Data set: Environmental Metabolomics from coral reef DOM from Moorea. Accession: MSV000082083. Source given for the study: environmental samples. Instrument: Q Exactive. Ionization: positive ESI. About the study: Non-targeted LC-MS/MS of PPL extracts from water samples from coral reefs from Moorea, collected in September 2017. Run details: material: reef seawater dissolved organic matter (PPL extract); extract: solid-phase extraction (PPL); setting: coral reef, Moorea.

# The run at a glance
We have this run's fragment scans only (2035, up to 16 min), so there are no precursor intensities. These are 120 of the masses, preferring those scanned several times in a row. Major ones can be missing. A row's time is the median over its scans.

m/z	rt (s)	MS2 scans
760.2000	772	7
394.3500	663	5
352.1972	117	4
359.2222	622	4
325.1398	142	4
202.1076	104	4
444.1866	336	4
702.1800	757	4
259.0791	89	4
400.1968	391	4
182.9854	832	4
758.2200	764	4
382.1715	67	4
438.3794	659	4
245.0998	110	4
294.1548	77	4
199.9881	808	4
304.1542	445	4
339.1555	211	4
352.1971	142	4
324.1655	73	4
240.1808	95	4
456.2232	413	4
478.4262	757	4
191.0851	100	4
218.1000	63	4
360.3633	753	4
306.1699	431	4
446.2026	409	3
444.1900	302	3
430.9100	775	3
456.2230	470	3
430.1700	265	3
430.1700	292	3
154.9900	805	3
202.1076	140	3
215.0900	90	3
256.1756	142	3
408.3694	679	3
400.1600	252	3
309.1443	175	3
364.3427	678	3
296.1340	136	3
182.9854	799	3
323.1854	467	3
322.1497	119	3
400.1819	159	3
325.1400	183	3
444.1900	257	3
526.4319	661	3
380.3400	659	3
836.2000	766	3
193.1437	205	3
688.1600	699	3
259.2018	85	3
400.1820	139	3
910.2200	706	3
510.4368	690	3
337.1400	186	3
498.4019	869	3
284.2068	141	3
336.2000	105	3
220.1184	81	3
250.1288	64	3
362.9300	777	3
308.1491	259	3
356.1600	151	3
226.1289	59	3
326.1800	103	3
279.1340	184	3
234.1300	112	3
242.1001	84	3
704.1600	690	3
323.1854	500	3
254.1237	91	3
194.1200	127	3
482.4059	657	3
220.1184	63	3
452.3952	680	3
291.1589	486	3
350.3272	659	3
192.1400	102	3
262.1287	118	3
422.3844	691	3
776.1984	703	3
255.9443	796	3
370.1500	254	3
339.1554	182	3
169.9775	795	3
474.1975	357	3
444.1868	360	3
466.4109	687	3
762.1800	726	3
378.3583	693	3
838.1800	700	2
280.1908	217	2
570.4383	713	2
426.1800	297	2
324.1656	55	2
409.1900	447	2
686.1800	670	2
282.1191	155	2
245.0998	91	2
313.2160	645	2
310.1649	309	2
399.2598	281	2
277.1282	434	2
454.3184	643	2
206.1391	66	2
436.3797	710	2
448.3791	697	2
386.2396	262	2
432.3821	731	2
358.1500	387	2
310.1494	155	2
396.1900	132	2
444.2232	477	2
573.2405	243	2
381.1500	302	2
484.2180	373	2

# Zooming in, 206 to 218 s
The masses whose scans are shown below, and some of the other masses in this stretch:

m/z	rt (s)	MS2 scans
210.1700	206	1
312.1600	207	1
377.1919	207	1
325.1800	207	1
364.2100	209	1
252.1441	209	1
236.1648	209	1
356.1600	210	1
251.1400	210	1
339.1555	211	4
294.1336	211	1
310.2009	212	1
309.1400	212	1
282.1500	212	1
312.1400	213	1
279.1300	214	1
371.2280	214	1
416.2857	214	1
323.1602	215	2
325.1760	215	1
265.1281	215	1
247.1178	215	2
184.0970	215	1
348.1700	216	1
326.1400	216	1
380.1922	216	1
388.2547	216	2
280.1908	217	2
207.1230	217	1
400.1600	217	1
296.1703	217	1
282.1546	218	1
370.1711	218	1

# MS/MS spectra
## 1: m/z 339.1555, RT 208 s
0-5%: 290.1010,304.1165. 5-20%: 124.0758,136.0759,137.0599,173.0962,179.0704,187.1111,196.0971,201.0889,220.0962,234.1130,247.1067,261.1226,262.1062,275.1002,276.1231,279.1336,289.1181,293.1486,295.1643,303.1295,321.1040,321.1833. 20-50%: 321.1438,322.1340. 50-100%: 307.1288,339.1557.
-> The ion is C16H23N2O6+. (p = 0.98).
Annotated peaks:
339.1557 C16H23N2O6+ precursor
321.1438 C16H21N2O5+ (loss of H2O)
307.1288 C15H19N2O5+ (loss of CH4O)
289.1181 C15H17N2O4+
279.1336 C14H19N2O4+ (loss of C2H4O2)
276.1231 C15H18NO4+ (loss of CH5NO2)
234.1130 C13H16NO3+
220.0962 C12H14NO3+
196.0971 C10H14NO3+
187.1111 C13H15O+
179.0704 C10H11O3+
173.0962 C12H13O+
137.0599 C8H9O2+
136.0759 C8H10NO+
124.0758 C7H10NO+

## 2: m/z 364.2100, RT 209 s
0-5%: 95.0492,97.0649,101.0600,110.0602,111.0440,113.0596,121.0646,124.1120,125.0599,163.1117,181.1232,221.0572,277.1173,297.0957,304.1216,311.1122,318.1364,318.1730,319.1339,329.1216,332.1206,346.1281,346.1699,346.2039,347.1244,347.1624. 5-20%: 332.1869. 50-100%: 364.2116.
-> Low-mass fragments fit 163.1117 C11H15O+, 125.0599 C7H9O2+, 124.1120 C8H14N+, 121.0646 C8H9O+, 113.0596 C6H9O2+, 111.0440 C6H7O2+, 110.0602 C6H8NO+, 101.0600 C5H9O2+, 97.0649 C6H9O+, 95.0492 C6H7O+.

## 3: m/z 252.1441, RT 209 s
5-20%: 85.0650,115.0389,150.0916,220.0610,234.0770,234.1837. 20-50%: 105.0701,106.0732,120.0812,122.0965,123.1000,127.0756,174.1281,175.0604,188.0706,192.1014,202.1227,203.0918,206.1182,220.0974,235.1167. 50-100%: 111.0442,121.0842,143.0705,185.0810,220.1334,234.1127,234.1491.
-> Best ion formula, uncertain: C10H22NO6+. This scan alone may not settle the call.

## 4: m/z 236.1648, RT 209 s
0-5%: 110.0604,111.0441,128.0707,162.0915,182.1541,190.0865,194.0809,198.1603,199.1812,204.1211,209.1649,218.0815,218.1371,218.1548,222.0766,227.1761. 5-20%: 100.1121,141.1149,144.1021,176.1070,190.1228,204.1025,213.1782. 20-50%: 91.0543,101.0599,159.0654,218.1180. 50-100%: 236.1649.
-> Likely formula C14H21NO2 ([M+H]+, ion C14H22NO2+). (p = 0.80).
Annotated peaks:
236.1649 C14H22NO2+ precursor
218.1548 C14H20NO+ (loss of H2O)
190.1228 C12H16NO+ (loss of C2H6O)
182.1541 C11H20NO+ (loss of C3H2O)
176.1070 C11H14NO+ (loss of C3H8O)
162.0915 C10H12NO+ (loss of C4H10O)
144.1021 C7H14NO2+ (loss of C7H8)
128.0707 C6H10NO2+
111.0441 C6H7O2+
110.0604 C6H8NO+
101.0599 C5H9O2+
100.1121 C6H14N+
91.0543 C7H7+
Ranked candidates for C14H21NO2 [M+H]+:
5-(1-phenylpropan-2-ylamino)pentanoic acid, CC(Cc1ccccc1)NCCCCC(=O)O 0.11
not listed 0.89

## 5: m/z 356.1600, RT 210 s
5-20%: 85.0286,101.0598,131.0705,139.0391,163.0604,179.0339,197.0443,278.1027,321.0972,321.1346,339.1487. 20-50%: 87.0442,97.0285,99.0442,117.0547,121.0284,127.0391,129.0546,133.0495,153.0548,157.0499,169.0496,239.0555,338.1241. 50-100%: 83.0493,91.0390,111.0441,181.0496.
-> Low-mass fragments fit 163.0604 C6H11O5+, 157.0499 C7H9O4+, 153.0548 C8H9O3+, 139.0391 C7H7O3+, 133.0495 C5H9O4+, 131.0705 C6H11O3+, 129.0546 C6H9O3+, 127.0391 C6H7O3+, 117.0547 C5H9O3+, 111.0441 C6H7O2+, 101.0598 C5H9O2+, 99.0442 C5H7O2+, 97.0285 C5H5O2+, 91.0390 C3H7O3+, 87.0442 C4H7O2+, 85.0286 C4H5O2+, 83.0493 C5H7O+.

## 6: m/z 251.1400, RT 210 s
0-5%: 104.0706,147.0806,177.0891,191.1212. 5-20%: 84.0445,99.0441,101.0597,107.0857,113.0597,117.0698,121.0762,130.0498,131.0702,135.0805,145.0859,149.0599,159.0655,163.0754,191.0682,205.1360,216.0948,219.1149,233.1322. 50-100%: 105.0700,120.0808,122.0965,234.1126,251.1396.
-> Best ion formula, uncertain: C13H19N2O3+. This ion alone may not settle the call. (p = 0.54).
Annotated peaks:
251.1396 C13H19N2O3+ precursor
234.1126 C13H16NO3+ (loss of NH3)
163.0754 C10H11O2+ (loss of C3H8N2O)
149.0599 C9H9O2+
147.0806 C10H11O+
145.0859 C7H13O3+
135.0805 C9H11O+
131.0702 C6H11O3+
130.0498 C5H8NO3+
122.0965 C8H12N+
121.0762 C7H9N2+
120.0808 C8H10N+
117.0698 C9H9+
113.0597 C6H9O2+
107.0857 C8H11+
105.0700 C8H9+
104.0706 C4H10NO2+
101.0597 C5H9O2+
99.0441 C5H7O2+
84.0445 C4H6NO+

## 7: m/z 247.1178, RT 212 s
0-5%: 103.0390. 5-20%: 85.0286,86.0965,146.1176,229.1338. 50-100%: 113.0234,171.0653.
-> The ion is C11H19O6+. (p = 0.91).
Annotated peaks:
171.0653 C8H11O4+ (loss of C3H8O2)
113.0234 C5H5O3+
103.0390 C4H7O3+
85.0286 C4H5O2+

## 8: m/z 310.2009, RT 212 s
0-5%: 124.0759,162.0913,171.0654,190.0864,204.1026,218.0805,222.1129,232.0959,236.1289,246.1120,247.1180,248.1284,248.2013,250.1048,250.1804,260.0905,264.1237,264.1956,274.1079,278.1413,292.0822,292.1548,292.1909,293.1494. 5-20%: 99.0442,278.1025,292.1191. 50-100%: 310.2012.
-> Best ion formula, uncertain: C17H28NO4+. This ion alone may not settle the call.

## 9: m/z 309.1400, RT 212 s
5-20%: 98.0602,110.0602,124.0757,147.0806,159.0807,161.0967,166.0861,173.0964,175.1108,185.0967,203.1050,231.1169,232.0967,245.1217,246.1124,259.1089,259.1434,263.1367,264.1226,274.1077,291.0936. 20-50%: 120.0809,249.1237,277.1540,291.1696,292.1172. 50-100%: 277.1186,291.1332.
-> Low-mass fragments fit 120.0809 C8H10N+, 110.0602 C6H8NO+, 98.0602 C5H8NO+.

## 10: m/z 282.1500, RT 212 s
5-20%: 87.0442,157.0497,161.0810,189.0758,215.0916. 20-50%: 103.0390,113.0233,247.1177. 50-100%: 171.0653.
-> Low-mass fragments fit 161.0810 C7H13O4+, 103.0390 C4H7O3+, 87.0442 C4H7O2+.

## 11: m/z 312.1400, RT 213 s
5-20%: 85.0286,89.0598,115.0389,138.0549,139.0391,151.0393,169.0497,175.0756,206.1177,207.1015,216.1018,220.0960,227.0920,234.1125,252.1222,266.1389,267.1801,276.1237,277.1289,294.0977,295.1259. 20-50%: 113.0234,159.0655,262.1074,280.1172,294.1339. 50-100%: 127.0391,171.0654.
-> Low-mass fragments fit 171.0654 C8H11O4+, 127.0391 C6H7O3+, 115.0389 C5H7O3+, 113.0234 C5H5O3+, 89.0598 C4H9O2+, 85.0286 C4H5O2+.

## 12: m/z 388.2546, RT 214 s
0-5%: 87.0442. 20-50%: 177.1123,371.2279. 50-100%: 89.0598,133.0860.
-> C16H34O9, seen as [M+NH4]+; assigned to Octaethylene glycol, OCCOCCOCCOCCOCCOCCOCCOCCO. (p = 0.91). Class: Organooxygen compounds.
Annotated peaks:
371.2279 C16H35O9+ (loss of NH3)
177.1123 C8H17O4+
133.0860 C6H13O3+
89.0598 C4H9O2+
87.0442 C4H7O2+
Ranked candidates for C16H34O9 [M+NH4]+:
Octaethylene glycol, OCCOCCOCCOCCOCCOCCOCCOCCO 0.91
not listed 0.09

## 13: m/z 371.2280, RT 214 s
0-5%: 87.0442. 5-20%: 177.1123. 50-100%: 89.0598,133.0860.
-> Appears at about the same time as scan 12, and the two masses fit one molecule, C16H34O9, as [M+NH4]+ there and [M+H]+ here. That would make the ion C16H35O9+.
Annotated peaks:
177.1123 C8H17O4+
133.0860 C6H13O3+
89.0598 C4H9O2+
87.0442 C4H7O2+

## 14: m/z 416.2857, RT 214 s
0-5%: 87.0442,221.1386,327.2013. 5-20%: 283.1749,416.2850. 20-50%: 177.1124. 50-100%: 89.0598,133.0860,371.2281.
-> Likely formula C18H38O9 ([M+NH4]+, ion C18H42NO9+). (p = 0.84). Class: Organooxygen compounds.
Annotated peaks:
416.2850 C18H42NO9+ precursor
371.2281 C16H35O9+ (loss of C2H7N)
327.2013 C14H31O8+ (loss of C4H11NO)
283.1749 C12H27O7+
221.1386 C10H21O5+
177.1124 C8H17O4+
133.0860 C6H13O3+
89.0598 C4H9O2+
87.0442 C4H7O2+
Ranked candidates for C18H38O9 [M+NH4]+:
3,6,9,12,15,18,21,24-octaoxahexacosan-1-ol, CCOCCOCCOCCOCCOCCOCCOCCOCCO 0.41
not listed 0.59

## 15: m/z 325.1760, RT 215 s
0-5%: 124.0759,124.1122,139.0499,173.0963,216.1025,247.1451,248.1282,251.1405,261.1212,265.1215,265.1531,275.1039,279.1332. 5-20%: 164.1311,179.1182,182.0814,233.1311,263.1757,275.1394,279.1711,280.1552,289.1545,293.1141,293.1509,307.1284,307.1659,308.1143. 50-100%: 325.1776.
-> Best ion formula, uncertain: C16H25N2O5+. This scan alone may not settle the call. (p = 0.89).
Annotated peaks:
325.1776 C16H25N2O5+ precursor
307.1659 C16H23N2O4+ (loss of H2O)
293.1509 C15H21N2O4+ (loss of CH4O)
289.1545 C16H21N2O3+ (loss of 2 H2O)
280.1552 C15H22NO4+ (loss of CH3NO)
279.1711 C15H23N2O3+ (loss of CH2O2)
279.1332 C14H19N2O4+ (loss of C2H6O)
275.1394 C15H19N2O3+
263.1757 C15H23N2O2+ (loss of CH2O3)
248.1282 C14H18NO3+ (loss of C2H7NO2)
247.1451 C14H19N2O2+ (loss of C2H6O3)
216.1025 C13H14NO2+
182.0814 C9H12NO3+
179.1182 C10H15N2O+
173.0963 C12H13O+
164.1311 C10H16N2+•
139.0499 C6H7N2O2+
124.1122 C8H14N+
124.0759 C7H10NO+

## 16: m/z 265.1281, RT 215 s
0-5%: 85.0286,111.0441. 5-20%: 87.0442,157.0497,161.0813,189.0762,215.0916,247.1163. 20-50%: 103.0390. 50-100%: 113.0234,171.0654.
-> Likely formula C11H20O7 ([M+H]+, ion C11H21O7+). (p = 0.98).
Annotated peaks:
215.0916 C10H15O5+
189.0762 C8H13O5+ (loss of C3H8O2)
171.0654 C8H11O4+
161.0813 C7H13O4+
113.0234 C5H5O3+
111.0441 C6H7O2+
103.0390 C4H7O3+
87.0442 C4H7O2+
85.0286 C4H5O2+

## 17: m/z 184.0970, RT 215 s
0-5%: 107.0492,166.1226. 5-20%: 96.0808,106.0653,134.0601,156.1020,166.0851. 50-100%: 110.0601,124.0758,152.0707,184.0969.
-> Likely formula C9H13NO3 ([M+H]+, ion C9H14NO3+). (p = 0.82).
Annotated peaks:
184.0969 C9H14NO3+ precursor
156.1020 C8H14NO2+ (loss of CO)
152.0707 C8H10NO2+ (loss of CH4O)
134.0601 C8H8NO+
124.0758 C7H10NO+ (loss of C2H4O2)
110.0601 C6H8NO+ (loss of C3H6O2)
107.0492 C7H7O+ (loss of C2H7NO2)
106.0653 C7H8N+ (loss of C2H6O3)
96.0808 C6H10N+ (loss of C3H4O3)

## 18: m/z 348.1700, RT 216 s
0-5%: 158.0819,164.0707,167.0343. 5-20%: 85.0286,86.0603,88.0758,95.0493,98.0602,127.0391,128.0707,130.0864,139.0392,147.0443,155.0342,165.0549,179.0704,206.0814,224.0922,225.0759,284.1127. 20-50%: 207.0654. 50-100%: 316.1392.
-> Likely calcium adduct ion: CaC14H30NO6+. (p = 0.50)

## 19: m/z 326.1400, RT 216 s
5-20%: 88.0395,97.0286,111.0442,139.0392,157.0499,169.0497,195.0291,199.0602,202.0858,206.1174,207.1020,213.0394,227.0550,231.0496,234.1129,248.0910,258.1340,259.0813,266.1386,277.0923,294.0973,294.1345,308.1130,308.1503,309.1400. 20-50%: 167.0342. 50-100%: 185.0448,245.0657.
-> Low-mass fragments fit 169.0497 C8H9O4+, 139.0392 C7H7O3+, 111.0442 C6H7O2+, 97.0286 C5H5O2+, 88.0395 C3H6NO2+.

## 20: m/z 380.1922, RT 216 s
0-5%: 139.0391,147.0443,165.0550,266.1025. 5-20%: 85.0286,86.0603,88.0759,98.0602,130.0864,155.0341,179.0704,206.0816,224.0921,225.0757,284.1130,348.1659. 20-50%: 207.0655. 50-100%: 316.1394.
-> Likely formula C16H29NO9 ([M+H]+, ion C16H30NO9+). (p = 0.87).
Annotated peaks:
348.1659 C15H26NO8+ (loss of CH4O)
316.1394 C14H22NO7+
284.1130 C13H18NO6+
266.1025 C13H16NO5+
207.0655 C11H11O4+
206.0816 C11H12NO3+
179.0704 C10H11O3+
165.0550 C9H9O3+
155.0341 C7H7O4+
147.0443 C9H7O2+
139.0391 C7H7O3+
130.0864 C6H12NO2+
98.0602 C5H8NO+
88.0759 C4H10NO+
86.0603 C4H8NO+
85.0286 C4H5O2+

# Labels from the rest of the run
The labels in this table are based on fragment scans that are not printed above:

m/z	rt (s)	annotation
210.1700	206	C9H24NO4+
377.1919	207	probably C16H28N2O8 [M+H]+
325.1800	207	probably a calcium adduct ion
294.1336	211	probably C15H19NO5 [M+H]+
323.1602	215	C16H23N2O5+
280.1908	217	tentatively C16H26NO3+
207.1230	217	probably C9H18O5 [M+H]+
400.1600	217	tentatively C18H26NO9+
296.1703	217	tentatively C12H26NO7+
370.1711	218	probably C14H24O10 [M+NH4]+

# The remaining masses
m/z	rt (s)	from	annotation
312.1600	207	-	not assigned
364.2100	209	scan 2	not assigned
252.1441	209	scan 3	tentatively C10H22NO6+
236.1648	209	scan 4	probably C14H21NO2 [M+H]+
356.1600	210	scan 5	not assigned
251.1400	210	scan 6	tentatively C13H19N2O3+
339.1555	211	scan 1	C16H23N2O6+
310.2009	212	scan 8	tentatively C17H28NO4+
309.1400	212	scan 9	not assigned
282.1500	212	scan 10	not assigned
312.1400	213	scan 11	not assigned
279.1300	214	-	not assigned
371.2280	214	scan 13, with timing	probably [M+H]+ of the molecule that gives 388.2547 (Octaethylene glycol), usually a lab contaminant
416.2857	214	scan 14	probably C18H38O9 [M+NH4]+, in a PEG-type series, so probably a contaminant
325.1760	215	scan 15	tentatively C16H25N2O5+
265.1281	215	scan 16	probably C11H20O7 [M+H]+
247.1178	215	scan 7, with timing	probably [M+H-H2O]+ of the molecule that gives 265.1281 (C11H20O7)
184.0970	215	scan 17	probably C9H13NO3 [M+H]+
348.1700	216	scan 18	probably a calcium adduct ion
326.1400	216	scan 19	not assigned
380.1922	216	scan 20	probably C16H29NO9 [M+H]+
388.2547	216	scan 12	Octaethylene glycol, C16H34O9 [M+NH4]+, usually a lab contaminant
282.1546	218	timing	probably [M+NH4]+ of the molecule that gives 265.1281 (C11H20O7)

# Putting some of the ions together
- At 215 s, 3 masses probably come from one molecule, C11H20O7: 265.1281 [M+H]+, 282.1546 [M+NH4]+ and 247.1178 [M+H-H2O]+.
- At 216 s, 2 masses probably come from one molecule, Octaethylene glycol (C16H34O9), usually a lab contaminant: 388.2547 [M+NH4]+ and 371.2280 [M+H]+.